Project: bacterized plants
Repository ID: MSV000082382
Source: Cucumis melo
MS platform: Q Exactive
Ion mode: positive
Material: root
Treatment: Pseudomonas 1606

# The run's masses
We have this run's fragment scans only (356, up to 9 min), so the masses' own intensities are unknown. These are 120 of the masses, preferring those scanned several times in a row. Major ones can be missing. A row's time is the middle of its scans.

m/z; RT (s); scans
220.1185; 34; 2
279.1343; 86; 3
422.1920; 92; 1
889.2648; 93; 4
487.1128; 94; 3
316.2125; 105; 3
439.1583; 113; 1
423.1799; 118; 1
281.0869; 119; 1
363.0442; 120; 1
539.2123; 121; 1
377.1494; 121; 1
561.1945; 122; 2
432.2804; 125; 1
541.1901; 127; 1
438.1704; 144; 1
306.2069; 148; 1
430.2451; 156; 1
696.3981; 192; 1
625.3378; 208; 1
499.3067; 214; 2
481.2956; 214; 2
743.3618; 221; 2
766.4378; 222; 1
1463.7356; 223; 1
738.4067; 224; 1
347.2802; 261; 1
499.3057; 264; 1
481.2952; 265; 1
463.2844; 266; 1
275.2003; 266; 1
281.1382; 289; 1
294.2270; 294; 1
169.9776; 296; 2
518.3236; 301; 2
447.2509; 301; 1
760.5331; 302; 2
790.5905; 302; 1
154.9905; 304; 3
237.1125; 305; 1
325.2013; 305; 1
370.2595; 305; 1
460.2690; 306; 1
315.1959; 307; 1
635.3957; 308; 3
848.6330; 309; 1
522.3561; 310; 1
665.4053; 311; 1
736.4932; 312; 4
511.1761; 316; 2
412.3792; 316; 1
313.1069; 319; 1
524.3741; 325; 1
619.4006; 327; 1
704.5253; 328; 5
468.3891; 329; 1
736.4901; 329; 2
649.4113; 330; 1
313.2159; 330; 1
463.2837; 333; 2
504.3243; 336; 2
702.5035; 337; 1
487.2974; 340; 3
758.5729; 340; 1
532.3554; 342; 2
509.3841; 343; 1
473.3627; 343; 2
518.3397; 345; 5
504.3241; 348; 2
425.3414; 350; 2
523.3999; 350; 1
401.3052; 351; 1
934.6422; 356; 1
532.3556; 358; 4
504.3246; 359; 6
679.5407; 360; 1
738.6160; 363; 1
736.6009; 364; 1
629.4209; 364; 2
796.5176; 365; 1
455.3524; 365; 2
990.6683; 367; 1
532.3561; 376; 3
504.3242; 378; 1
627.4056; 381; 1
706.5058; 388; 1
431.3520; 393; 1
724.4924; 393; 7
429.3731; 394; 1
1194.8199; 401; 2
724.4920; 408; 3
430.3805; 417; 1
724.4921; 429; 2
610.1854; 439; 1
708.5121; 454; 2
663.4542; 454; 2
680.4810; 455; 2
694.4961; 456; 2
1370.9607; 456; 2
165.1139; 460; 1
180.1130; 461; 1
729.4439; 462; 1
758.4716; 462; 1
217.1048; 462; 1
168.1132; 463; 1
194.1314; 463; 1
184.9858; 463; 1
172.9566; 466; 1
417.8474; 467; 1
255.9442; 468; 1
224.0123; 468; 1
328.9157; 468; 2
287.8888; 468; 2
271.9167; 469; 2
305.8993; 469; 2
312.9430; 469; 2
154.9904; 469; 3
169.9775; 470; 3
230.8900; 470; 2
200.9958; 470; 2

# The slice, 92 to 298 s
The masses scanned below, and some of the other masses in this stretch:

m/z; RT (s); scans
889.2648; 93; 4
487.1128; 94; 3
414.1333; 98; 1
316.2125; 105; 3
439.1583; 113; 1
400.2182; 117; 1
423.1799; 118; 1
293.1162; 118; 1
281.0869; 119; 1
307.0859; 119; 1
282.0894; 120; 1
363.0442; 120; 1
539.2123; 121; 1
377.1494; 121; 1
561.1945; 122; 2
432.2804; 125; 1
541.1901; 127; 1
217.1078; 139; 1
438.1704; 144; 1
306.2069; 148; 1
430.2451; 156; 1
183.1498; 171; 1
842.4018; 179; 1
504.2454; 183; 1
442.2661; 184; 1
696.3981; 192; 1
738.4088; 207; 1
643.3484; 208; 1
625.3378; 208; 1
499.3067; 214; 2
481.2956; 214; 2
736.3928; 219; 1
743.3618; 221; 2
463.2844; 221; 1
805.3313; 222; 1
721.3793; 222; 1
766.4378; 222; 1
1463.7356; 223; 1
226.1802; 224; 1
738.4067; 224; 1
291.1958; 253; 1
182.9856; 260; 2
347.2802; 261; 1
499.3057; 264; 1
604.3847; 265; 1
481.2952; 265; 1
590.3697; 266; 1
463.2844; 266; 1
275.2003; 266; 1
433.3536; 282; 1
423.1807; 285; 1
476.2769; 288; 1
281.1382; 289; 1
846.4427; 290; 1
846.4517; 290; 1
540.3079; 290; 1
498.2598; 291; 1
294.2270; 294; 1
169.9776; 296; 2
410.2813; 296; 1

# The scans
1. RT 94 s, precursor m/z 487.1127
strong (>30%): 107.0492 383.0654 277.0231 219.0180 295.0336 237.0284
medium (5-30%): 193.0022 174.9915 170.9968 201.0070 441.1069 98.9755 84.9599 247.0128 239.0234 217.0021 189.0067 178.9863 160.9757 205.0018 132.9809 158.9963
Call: Tentative formulas, best first: C17H29O12P2+, score 0.14. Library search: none.

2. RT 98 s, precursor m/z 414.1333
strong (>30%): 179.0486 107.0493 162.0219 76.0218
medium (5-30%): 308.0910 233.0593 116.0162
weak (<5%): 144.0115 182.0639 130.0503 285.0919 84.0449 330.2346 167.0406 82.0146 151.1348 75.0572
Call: [M+H]+ of C17H23N3O7S; a weak lead is S-(4-Hydroxybenzyl)glutathione, NC(CCC(=O)NC(CSCc1ccc(O)cc1)C(=O)NCC(=O)O)C(=O)O or something close to it. Confidence 0.65. Class: Carboxylic acids and derivatives.
Candidates for C17H23N3O7S [M+H]+, with the chance of each:
  17% S-(4-Hydroxybenzyl)glutathione, NC(CCC(=O)NC(CSCc1ccc(O)cc1)C(=O)NCC(=O)O)C(=O)O
  3% NC(CCC(=O)NC(CSCc1ccccc1O)C(=O)NCC(=O)O)C(=O)O
  80% none of these
Assigned peaks:
  76.0218 C2H6NS+
  107.0493 C7H7O+
  116.0162 C4H6NOS+
  144.0115 C5H6NO2S+
  162.0219 C5H8NO3S+
  308.0910 C10H18N3O6S+

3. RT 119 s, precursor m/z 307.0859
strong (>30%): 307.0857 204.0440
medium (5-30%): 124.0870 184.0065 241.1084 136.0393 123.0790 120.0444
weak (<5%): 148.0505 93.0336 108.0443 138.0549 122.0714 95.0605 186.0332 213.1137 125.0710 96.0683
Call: [M+H]+ of C13H14N4O3S, probably Cc1cc(C)nc(NS(=O)(=O)c2ccc(NC=O)cc2)n1. Confidence 0.73. Class: Benzene and substituted derivatives.
Candidates for C13H14N4O3S [M+H]+, with the chance of each:
  73% Cc1cc(C)nc(NS(=O)(=O)c2ccc(NC=O)cc2)n1
  27% none of these
Assigned peaks:
  93.0336 C6H5O+
  95.0605 C5H7N2+
  108.0443 C6H6NO+
  120.0444 C7H6NO+ from *c1ccc(NC=O)cc1
  122.0714 C6H8N3+ from *Nc1nc(C)cc(C)n1
  123.0790 C6H9N3+•
  124.0870 C6H10N3+ from *Nc1nc(C)cc(C)n1
  136.0393 C7H6NO2+
  138.0549 C7H8NO2+
  148.0505 C7H6N3O+
  184.0065 C7H6NO3S+ from *S(=O)(=O)c1ccc(NC=O)cc1
  186.0332 C6H8N3O2S+ from *S(=O)(=O)Nc1nc(C)cc(C)n1
  204.0440 C6H10N3O3S+
  241.1084 C13H13N4O+ (H2O2S lost)
  307.0857 C13H15N4O3S+ (precursor)

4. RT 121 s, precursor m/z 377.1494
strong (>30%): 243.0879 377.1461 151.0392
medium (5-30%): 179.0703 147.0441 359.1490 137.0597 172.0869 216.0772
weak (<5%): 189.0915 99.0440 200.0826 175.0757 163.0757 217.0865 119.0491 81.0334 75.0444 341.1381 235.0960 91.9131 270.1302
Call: [M+H]+ of C17H20N4O6; best candidate, uncertain: Riboflavin, Cc1cc2nc3c(=O)[nH]c(=O)nc-3n(CC(O)C(O)C(O)CO)c2cc1C. Confidence 0.67. Class: Pteridines and derivatives.
Candidates for C17H20N4O6 [M+H]+, with the chance of each:
  67% Riboflavin, Cc1cc2nc3c(=O)[nH]c(=O)nc-3n(CC(O)C(O)C(O)CO)c2cc1C
  9% Cc1cc2nc(-c3nnco3)c(=O)n(CC(O)C(O)C(O)CO)c2cc1C
  5% Cc1cc2nc3[nH]c(=O)n(CC(O)C(O)C(O)CO)c(=O)c3nc2cc1C
  3% Cc1cccc2c1nc1c(=O)n(C)c(=O)nc-1n2CC(O)C(O)C(O)CO
  16% none of these
Assigned peaks:
  99.0440 C5H7O2+
  137.0597 C8H9O2+
  147.0441 C9H7O2+
  151.0392 C8H7O3+
  172.0869 C10H10N3+
  179.0703 C10H11O3+
  189.0915 C12H13O2+
  216.0772 C11H10N3O2+
  377.1461 C17H21N4O6+ (precursor)

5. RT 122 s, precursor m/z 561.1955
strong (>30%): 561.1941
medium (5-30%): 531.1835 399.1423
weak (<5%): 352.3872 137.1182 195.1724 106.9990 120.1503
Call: Tentative composition C26H34NaO12+. Confidence 0.86.
Candidates for C26H34O12 [M+Na]+, with the chance of each:
  11% Diosbulbinoside F, COC(=O)C1CC(O)CC2C1=C(OC1OC(CO)C(O)C(O)C1O)CC1C(=O)OC(c3ccoc3)CC12C
  3% COc1cc(C(=O)C(CO)c2cc(CCCO)cc(OC)c2OC2OC(CO)C(O)C(O)C2O)ccc1O
  86% none of these
Assigned peaks:
  195.1724 C11H24NaO+
  399.1423 C20H24NaO7+
  531.1835 C25H32NaO11+ (CH2O lost)
  561.1941 C26H34NaO12+ (precursor)

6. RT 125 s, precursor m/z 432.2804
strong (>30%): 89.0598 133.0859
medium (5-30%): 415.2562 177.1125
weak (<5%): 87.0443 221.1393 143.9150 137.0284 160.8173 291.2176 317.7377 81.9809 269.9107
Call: [M+NH4]+ of C18H38O10, probably Nonaethylene glycol, OCCOCCOCCOCCOCCOCCOCCOCCOCCO. Confidence 0.88. Class: Organooxygen compounds.
Candidates for C18H38O10 [M+NH4]+, with the chance of each:
  88% Nonaethylene glycol, OCCOCCOCCOCCOCCOCCOCCOCCOCCO
  12% none of these
Assigned peaks:
  89.0598 C4H9O2+ from *CCOCCO
  133.0859 C6H13O3+ from *CCOCCOCCO
  177.1125 C8H17O4+ from *CCOCCOCCOCCO
  415.2562 C18H39O10+ (NH3 lost)

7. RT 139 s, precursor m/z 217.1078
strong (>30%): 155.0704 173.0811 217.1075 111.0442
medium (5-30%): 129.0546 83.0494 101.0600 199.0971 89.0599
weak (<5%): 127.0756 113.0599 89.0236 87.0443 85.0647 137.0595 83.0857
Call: [M+H]+ of C10H16O5; best candidate, uncertain: Lactone G (AA-DEG), O=C1CCCCC(=O)OCCOCCO1. Confidence 0.62.
Candidates for C10H16O5 [M+H]+, with the chance of each:
  62% Lactone G (AA-DEG), O=C1CCCCC(=O)OCCOCCO1
  38% none of these
Assigned peaks:
  83.0494 C5H7O+
  89.0599 C4H9O2+
  101.0600 C5H9O2+
  111.0442 C6H7O2+
  127.0756 C7H11O2+ (C3H6O3 lost)
  129.0546 C6H9O3+ (C4H8O2 lost)
  155.0704 C8H11O3+ (C2H6O2 lost)
  173.0811 C8H13O4+ (C2H4O lost)
  199.0971 C10H15O4+ (H2O lost)
  217.1075 C10H17O5+ (precursor)

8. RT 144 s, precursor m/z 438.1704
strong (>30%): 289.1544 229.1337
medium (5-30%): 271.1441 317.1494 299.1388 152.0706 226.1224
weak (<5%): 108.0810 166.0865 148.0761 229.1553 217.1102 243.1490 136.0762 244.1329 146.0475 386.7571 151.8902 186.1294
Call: Tentative formulas, best first: C20H28N3O6S+, score 0.33. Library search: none.

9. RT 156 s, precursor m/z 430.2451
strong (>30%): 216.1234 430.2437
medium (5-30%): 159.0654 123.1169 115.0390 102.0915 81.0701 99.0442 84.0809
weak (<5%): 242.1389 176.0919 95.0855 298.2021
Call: [M+H]+ of C21H35NO8, probably COC(=O)CCC(=O)OCCN1C(C)(C)CC(OC(=O)CCC(=O)OC)CC1(C)C. Confidence 0.78. Class: Carboxylic acids and derivatives.
Candidates for C21H35NO8 [M+H]+, with the chance of each:
  78% COC(=O)CCC(=O)OCCN1C(C)(C)CC(OC(=O)CCC(=O)OC)CC1(C)C
  22% none of these
Assigned peaks:
  81.0701 C6H9+
  84.0809 C5H10N+ tetrahydropyridinium (piperidine type)
  99.0442 C5H7O2+
  102.0915 C5H12NO+
  115.0390 C5H7O3+ from *C(=O)CCC(=O)OC
  123.1169 C9H15+
  159.0654 C7H11O4+ from *CCOC(=O)CCC(=O)OC
  216.1234 C10H18NO4+
  242.1389 C12H20NO4+
  430.2437 C21H36NO8+ (precursor)

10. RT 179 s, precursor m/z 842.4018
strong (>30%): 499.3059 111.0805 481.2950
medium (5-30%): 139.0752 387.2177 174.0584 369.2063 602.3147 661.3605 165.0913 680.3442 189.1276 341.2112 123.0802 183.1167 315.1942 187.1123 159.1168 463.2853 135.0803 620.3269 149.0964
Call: Tentative composition C41H64NO15S+. Confidence 0.69.
Assigned peaks:
  111.0805 C7H11O+
  123.0802 C8H11O+
  135.0803 C9H11O+
  139.0752 C8H11O2+
  149.0964 C10H13O+
  159.1168 C12H15+
  165.0913 C10H13O2+
  174.0584 C7H12NO2S+
  183.1167 C14H15+
  187.1123 C13H15O+
  189.1276 C13H17O+
  315.1942 C20H27O3+
  341.2112 C22H29O3+
  369.2063 C23H29O4+
  387.2177 C23H31O5+
  481.2950 C30H41O5+
  499.3059 C30H43O6+

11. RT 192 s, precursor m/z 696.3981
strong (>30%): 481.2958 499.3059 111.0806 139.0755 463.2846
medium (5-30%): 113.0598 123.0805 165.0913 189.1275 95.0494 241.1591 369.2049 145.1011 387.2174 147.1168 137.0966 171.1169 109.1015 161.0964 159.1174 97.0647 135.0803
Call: Likely formula C36H54O12 ([M+NH4]+, ion C36H58NO12+). Confidence 0.96. Class: Steroids and steroid derivatives.
Candidates for C36H54O12 [M+NH4]+, with the chance of each:
  12% arvenin III, CC(C)(O)C=CC(=O)C(C)(O)C1C(O)CC2(C)C3CC=C4C(CC(OC5OC(CO)C(O)C(O)C5O)C(=O)C4(C)C)C3(C)C(=O)CC12C
  88% none of these
Assigned peaks:
  95.0494 C6H7O+
  97.0647 C6H9O+
  109.1015 C8H13+
  111.0806 C7H11O+
  113.0598 C6H9O2+
  123.0805 C8H11O+
  135.0803 C9H11O+
  137.0966 C9H13O+
  139.0755 C8H11O2+
  145.1011 C11H13+
  147.1168 C11H15+
  159.1174 C12H15+
  161.0964 C11H13O+
  165.0913 C10H13O2+
  171.1169 C13H15+
  189.1275 C13H17O+
  241.1591 C17H21O+
  369.2049 C23H29O4+
  387.2174 C23H31O5+
  499.3059 C30H43O6+

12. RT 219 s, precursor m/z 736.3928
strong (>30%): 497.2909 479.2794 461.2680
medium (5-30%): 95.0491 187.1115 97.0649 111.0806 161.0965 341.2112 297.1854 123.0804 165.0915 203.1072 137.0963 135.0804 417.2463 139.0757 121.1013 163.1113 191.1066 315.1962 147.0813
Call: Likely Elaterinide, CC(=O)OC(C)(C)C=CC(=O)C(C)(O)C1C(O)CC2(C)C3CC=C4C(C=C(OC5OC(CO)C(O)C(O)C5O)C(=O)C4(C)C)C3(C)C(=O)CC12C or a close isomer (C38H54O13, [M+NH4]+). Confidence 0.89.
Candidates for C38H54O13 [M+NH4]+, with the chance of each:
  35% Elaterinide, CC(=O)OC(C)(C)C=CC(=O)C(C)(O)C1C(O)CC2(C)C3CC=C4C(C=C(OC5OC(CO)C(O)C(O)C5O)C(=O)C4(C)C)C3(C)C(=O)CC12C
  65% none of these
Assigned peaks:
  95.0491 C6H7O+
  97.0649 C6H9O+
  111.0806 C7H11O+
  121.1013 C9H13+
  123.0804 C8H11O+
  135.0804 C9H11O+
  137.0963 C9H13O+
  139.0757 C8H11O2+
  147.0813 C10H11O+
  161.0965 C11H13O+
  163.1113 C11H15O+
  165.0915 C10H13O2+
  187.1115 C13H15O+
  191.1066 C12H15O2+
  203.1072 C13H15O2+
  297.1854 C20H25O2+
  315.1962 C20H27O3+
  341.2112 C22H29O3+
  417.2463 C21H37O8+
  479.2794 C30H39O5+
  497.2909 C30H41O6+

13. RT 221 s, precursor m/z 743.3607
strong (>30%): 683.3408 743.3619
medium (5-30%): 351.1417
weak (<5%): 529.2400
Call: Likely Cucurbitacin B 2-O-beta-D-glucoside, CC(=O)OC(C)(C)C=CC(=O)C(C)(O)C1C(O)CC2(C)C3CC=C4C(CC(OC5OC(CO)C(O)C(O)C5O)C(=O)C4(C)C)C3(C)C(=O)CC12C or a close isomer (C38H56O13, [M+Na]+). Confidence 0.87. Class: Steroids and steroid derivatives.
Candidates for C38H56O13 [M+Na]+, with the chance of each:
  49% Cucurbitacin B 2-O-beta-D-glucoside, CC(=O)OC(C)(C)C=CC(=O)C(C)(O)C1C(O)CC2(C)C3CC=C4C(CC(OC5OC(CO)C(O)C(O)C5O)C(=O)C4(C)C)C3(C)C(=O)CC12C
  5% CC(=O)OC(C)(C)C=CC(=O)C(C)(O)C1C(OC2OC(CO)C(O)C(O)C2O)CC2(C)C3CC=C4C(CC(O)C(=O)C4(C)C)C3(C)C(=O)CC12C
  5% CC(=O)OC(C)(C)C=CC(=O)C(C)(O)C1C(O)CC2(C)C3CC=C4C(CC5OC6OC(CO)C(O)C(O)C6OC5(O)C4(C)C)C3(C)C(=O)CC12C
  41% none of these
Assigned peaks:
  351.1417 C16H24NaO7+
  683.3408 C36H52NaO11+ (C2H4O2 lost)
  743.3619 C38H56NaO13+ (precursor)

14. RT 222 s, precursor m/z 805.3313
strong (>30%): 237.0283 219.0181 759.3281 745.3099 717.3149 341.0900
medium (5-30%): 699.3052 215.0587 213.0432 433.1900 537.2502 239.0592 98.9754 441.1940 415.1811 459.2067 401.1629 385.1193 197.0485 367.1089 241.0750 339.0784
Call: Mass differences fit CH2O2 to 759.3281, C2H4O2 to 745.3099. No formula scored well. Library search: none.

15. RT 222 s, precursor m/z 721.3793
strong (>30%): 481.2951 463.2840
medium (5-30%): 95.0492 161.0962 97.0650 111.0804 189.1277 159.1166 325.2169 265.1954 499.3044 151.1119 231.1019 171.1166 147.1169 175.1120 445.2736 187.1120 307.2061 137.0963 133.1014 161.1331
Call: Appears at about the same time as scan 13, and the two masses fit one molecule, C38H56O13, as [M+Na]+ there and [M+H]+ here. Cucurbitacin B 2-O-beta-D-glucoside, C38H56O13, [M+H]+, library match (level 2). SMILES CC(=O)OC(C)(C)C=CC(=O)C(C)(O)C1C(O)CC2(C)C3CC=C4C(CC(OC5OC(CO)C(O)C(O)C5O)C(=O)C4(C)C)C3(C)C(=O)CC12C Regioisomers cannot be ruled out by MS2. Class: Steroids and steroid derivatives.
Assigned peaks:
  95.0492 C6H7O+
  97.0650 C6H9O+
  111.0804 C7H11O+
  133.1014 C10H13+
  137.0963 C9H13O+
  147.1169 C11H15+
  151.1119 C10H15O+
  159.1166 C12H15+
  161.0962 C11H13O+
  161.1331 C12H17+
  171.1166 C13H15+
  175.1120 C12H15O+
  187.1120 C13H15O+
  189.1277 C13H17O+
  231.1019 C14H15O3+
  265.1954 C20H25+
  307.2061 C22H27O+
  325.2169 C22H29O2+
  463.2840 C30H39O4+
  481.2951 C30H41O5+
  499.3044 C30H43O6+

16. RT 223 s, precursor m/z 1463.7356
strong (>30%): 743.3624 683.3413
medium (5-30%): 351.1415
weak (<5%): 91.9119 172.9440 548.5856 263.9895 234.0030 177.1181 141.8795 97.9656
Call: Comes out with scan 13, and together they fit one molecule, C38H56O13, as [M+Na]+ there and [2M+Na]+ here. That would make the ion C76H112NaO26+.

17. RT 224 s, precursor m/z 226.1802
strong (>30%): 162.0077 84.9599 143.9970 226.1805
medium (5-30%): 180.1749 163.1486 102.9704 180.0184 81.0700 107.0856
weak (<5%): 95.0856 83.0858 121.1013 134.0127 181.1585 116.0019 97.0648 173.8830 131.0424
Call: Tentative composition C13H24NO2+. Some main peaks are unassigned, so the spectrum may be mixed.

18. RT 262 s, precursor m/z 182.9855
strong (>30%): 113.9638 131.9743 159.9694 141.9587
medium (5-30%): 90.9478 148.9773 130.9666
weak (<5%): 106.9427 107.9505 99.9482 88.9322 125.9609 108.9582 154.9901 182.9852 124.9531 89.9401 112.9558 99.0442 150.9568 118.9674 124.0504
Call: Reads as inorganic or metal-containing ion. Confidence 0.80.

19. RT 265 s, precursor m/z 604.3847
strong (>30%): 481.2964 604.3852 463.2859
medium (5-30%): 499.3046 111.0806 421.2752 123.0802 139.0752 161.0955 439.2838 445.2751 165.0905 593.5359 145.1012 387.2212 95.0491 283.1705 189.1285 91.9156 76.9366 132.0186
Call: Ion formula C34H54NO8+; adduct and structure open. Some main peaks are unassigned, so the spectrum may be mixed.

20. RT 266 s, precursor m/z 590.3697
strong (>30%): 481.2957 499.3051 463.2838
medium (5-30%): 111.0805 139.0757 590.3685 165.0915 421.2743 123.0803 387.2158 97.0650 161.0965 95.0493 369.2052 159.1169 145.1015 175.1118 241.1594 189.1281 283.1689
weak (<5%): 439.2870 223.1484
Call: [M+NH4]+ of C33H48O8; best candidate, uncertain: CCC(=O)OC(C)(C)C=CC(=O)C(C)(O)C1C(O)CC2(C)C3CC=C4C(CC(O)C(=O)C4(C)C)C3(C)C(=O)CC12C. Confidence 0.60. Class: Steroids and steroid derivatives.
Candidates for C33H48O8 [M+NH4]+, with the chance of each:
  60% CCC(=O)OC(C)(C)C=CC(=O)C(C)(O)C1C(O)CC2(C)C3CC=C4C(CC(O)C(=O)C4(C)C)C3(C)C(=O)CC12C
  40% none of these
Assigned peaks:
  95.0493 C6H7O+
  97.0650 C6H9O+
  111.0805 C7H11O+
  123.0803 C8H11O+
  139.0757 C8H11O2+
  145.1015 C11H13+
  159.1169 C12H15+
  161.0965 C11H13O+
  165.0915 C10H13O2+
  175.1118 C12H15O+
  189.1281 C13H17O+
  223.1484 C17H19+
  241.1594 C17H21O+
  283.1689 C19H23O2+
  369.2052 C23H29O4+
  387.2158 C23H31O5+
  463.2838 C30H39O4+
  481.2957 C30H41O5+
  499.3051 C30H43O6+ (C3H9NO2 lost)
  590.3685 C33H52NO8+ (precursor)

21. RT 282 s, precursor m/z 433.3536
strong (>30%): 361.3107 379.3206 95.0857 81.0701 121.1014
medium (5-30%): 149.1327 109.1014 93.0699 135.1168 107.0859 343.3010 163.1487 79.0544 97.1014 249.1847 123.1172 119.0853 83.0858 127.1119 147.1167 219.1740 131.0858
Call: Likely formula C24H48O6 ([M+H]+, ion C24H49O6+). Confidence 0.74.
Candidates for C24H48O6 [M+H]+, with the chance of each:
  6% CCCCCCCC(O)C(O)CCC(O)C(O)CCCCCCCCCCC(=O)O (in silico)
  4% Tetrasclerol F, CCCCCCCCCC(O)C(O)CCC(O)C(O)CCCCCCCCC(=O)O
  90% none of these
Assigned peaks:
  79.0544 C6H7+
  81.0701 C6H9+
  83.0858 C6H11+
  93.0699 C7H9+
  95.0857 C7H11+
  97.1014 C7H13+
  107.0859 C8H11+
  109.1014 C8H13+
  119.0853 C9H11+
  121.1014 C9H13+
  123.1172 C9H15+
  127.1119 C8H15O+
  131.0858 C10H11+
  135.1168 C10H15+
  147.1167 C11H15+
  149.1327 C11H17+
  163.1487 C12H19+
  219.1740 C15H23O+
  343.3010 C24H39O+
  361.3107 C24H41O2+
  379.3206 C24H43O3+ (3 H2O lost)

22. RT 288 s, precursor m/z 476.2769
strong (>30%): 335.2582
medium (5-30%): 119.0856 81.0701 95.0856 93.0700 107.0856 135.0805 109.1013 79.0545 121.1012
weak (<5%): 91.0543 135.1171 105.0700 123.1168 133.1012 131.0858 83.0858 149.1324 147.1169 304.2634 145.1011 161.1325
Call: LPE 18:3, C23H42NO7P, [M+H]+; lysophosphatidylethanolamine by its class-specific fragments.
Assigned peaks:
  79.0545 C6H7+
  81.0701 C6H9+
  93.0700 C7H9+
  95.0856 C7H11+
  107.0856 C8H11+
  109.1013 C8H13+
  119.0856 C9H11+
  121.1012 C9H13+
  135.0805 C9H11O+
  335.2582 C21H35O3+

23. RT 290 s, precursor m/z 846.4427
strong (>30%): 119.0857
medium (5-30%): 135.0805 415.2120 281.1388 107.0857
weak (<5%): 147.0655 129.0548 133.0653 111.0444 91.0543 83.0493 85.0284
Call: By mass alone: 119.0857 C9H11+, 107.0857 C8H11+. No formula scored well. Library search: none.

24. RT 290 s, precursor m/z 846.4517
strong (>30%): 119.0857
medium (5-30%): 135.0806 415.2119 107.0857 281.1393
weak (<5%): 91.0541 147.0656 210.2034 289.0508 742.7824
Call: By mass alone: 119.0857 C9H11+, 107.0857 C8H11+. No formula scored well. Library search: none.

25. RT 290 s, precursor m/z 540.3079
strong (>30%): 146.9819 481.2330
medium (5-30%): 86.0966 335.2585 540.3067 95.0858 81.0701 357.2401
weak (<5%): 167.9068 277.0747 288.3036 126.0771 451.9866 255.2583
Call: A weak lead: LPC 18:3, C26H48NO7P, [M+Na]+. Confidence 0.63.
Assigned peaks:
  81.0701 C6H9+
  86.0966 C5H12N+
  95.0858 C7H11+
  146.9819 C2H5NaO4P+
  335.2585 C21H35O3+
  481.2330 C23H39NaO7P+ (C3H9N lost)
  540.3067 C26H48NNaO7P+ (precursor)

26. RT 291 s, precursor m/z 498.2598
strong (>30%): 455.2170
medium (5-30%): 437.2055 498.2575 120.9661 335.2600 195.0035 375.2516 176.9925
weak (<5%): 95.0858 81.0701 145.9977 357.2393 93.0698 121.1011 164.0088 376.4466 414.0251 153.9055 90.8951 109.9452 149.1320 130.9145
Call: Elutes with scan 22, and together they fit one molecule, C23H42NO7P, as [M+H]+ there and [M+Na]+ here. A weak lead: LPE 18:3, C23H42NO7P, [M+Na]+. Confidence 0.63.
Assigned peaks:
  95.0858 C7H11+
  176.9925 C3H7NaO5P+
  195.0035 C3H9NaO6P+
  335.2600 C21H35O3+
  375.2516 C21H36NaO4+
  437.2055 C21H35NaO6P+ (C2H7NO lost)
  455.2170 C21H37NaO7P+ (C2H5N lost)
  498.2575 C23H42NNaO7P+ (precursor)

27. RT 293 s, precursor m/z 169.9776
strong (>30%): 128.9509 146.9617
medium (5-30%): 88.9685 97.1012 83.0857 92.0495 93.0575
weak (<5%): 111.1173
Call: Reads as inorganic or metal-containing ion. Confidence 0.80.

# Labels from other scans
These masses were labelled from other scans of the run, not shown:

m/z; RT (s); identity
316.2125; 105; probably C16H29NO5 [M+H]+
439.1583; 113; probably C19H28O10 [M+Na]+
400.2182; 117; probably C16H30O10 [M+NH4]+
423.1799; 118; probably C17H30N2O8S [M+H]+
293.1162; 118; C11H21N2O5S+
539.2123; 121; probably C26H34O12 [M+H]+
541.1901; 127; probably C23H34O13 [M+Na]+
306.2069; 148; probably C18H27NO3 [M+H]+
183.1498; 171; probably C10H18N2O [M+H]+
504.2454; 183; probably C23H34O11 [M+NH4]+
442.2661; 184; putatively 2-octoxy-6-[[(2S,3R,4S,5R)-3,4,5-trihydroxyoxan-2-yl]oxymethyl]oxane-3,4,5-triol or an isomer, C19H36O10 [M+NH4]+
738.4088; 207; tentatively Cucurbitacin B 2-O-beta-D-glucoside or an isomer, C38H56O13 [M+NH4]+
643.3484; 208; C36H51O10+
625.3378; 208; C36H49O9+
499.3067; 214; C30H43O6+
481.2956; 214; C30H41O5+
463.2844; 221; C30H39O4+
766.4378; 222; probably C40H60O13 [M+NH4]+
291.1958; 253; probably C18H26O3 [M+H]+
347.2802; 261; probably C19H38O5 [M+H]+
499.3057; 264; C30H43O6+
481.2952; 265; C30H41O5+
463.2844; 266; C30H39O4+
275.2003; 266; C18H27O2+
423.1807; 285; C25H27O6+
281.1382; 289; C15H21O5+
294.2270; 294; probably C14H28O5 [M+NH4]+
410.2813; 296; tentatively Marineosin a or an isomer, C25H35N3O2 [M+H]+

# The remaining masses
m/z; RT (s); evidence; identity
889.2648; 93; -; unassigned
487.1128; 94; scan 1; unassigned
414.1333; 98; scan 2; tentatively S-(4-Hydroxybenzyl)glutathione or an isomer, C17H23N3O7S [M+H]+
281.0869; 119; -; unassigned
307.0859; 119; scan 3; likely Cc1cc(C)nc(NS(=O)(=O)c2ccc(NC=O)cc2)n1, C13H14N4O3S [M+H]+
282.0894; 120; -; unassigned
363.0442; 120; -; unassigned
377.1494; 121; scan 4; tentatively Riboflavin, C17H20N4O6 [M+H]+
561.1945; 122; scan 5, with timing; probably [M+Na]+ of the molecule that gives 539.2123 (C26H34O12)
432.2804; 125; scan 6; likely Nonaethylene glycol, C18H38O10 [M+NH4]+, usually a lab contaminant
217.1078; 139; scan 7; tentatively Lactone G (AA-DEG), C10H16O5 [M+H]+, usually a lab contaminant
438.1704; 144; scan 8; unassigned
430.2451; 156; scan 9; likely COC(=O)CCC(=O)OCCN1C(C)(C)CC(OC(=O)CCC(=O)OC)CC1(C)C, C21H35NO8 [M+H]+, usually a lab contaminant
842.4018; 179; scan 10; tentatively C41H64NO15S+
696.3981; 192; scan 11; probably C36H54O12 [M+NH4]+
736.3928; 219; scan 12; likely Elaterinide or an isomer, C38H54O13 [M+NH4]+
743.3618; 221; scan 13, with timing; probably [M+Na]+ of the molecule that gives 721.3793 (putatively Cucurbitacin B 2-O-beta-D-glucoside or an isomer)
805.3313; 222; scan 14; unassigned
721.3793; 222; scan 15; putatively Cucurbitacin B 2-O-beta-D-glucoside or an isomer, C38H56O13 [M+H]+
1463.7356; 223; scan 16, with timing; probably [2M+Na]+ of the molecule that gives 721.3793 (putatively Cucurbitacin B 2-O-beta-D-glucoside or an isomer)
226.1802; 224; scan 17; tentatively C13H24NO2+ (the spectrum may be mixed)
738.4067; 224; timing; probably [M+NH4]+ of the molecule that gives 721.3793 (putatively Cucurbitacin B 2-O-beta-D-glucoside or an isomer)
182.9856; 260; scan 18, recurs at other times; probably an inorganic or metal-containing ion (perhaps background, or a peak's tail)
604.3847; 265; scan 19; probably C34H54NO8+ (the spectrum may be mixed)
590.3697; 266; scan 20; tentatively CCC(=O)OC(C)(C)C=CC(=O)C(C)(O)C1C(O)CC2(C)C3CC=C4C(CC(O)C(=O)C4(C)C)C3(C)C(=O)CC12C, C33H48O8 [M+NH4]+
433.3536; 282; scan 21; probably C24H48O6 [M+H]+
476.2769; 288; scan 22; LPE 18:3, C23H42NO7P [M+H]+
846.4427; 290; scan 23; unassigned
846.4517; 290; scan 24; unassigned
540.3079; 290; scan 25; tentatively LPC 18:3, C26H48NO7P [M+Na]+
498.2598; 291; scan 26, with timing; probably [M+Na]+ of the molecule that gives 476.2769 (LPE 18:3)
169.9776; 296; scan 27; probably an inorganic or metal-containing ion

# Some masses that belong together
- At 121 s, 2 masses probably come from one molecule, C26H34O12: 539.2123 [M+H]+ and 561.1945 [M+Na]+.
- At 222 s, 4 masses probably come from one molecule, putatively Cucurbitacin B 2-O-beta-D-glucoside or an isomer (C38H56O13): 721.3793 [M+H]+, 743.3618 [M+Na]+, 738.4067 [M+NH4]+ and 1463.7356 [2M+Na]+.
- At 288 s, 2 masses probably come from one molecule, LPE 18:3 (C23H42NO7P): 476.2769 [M+H]+ and 498.2598 [M+Na]+.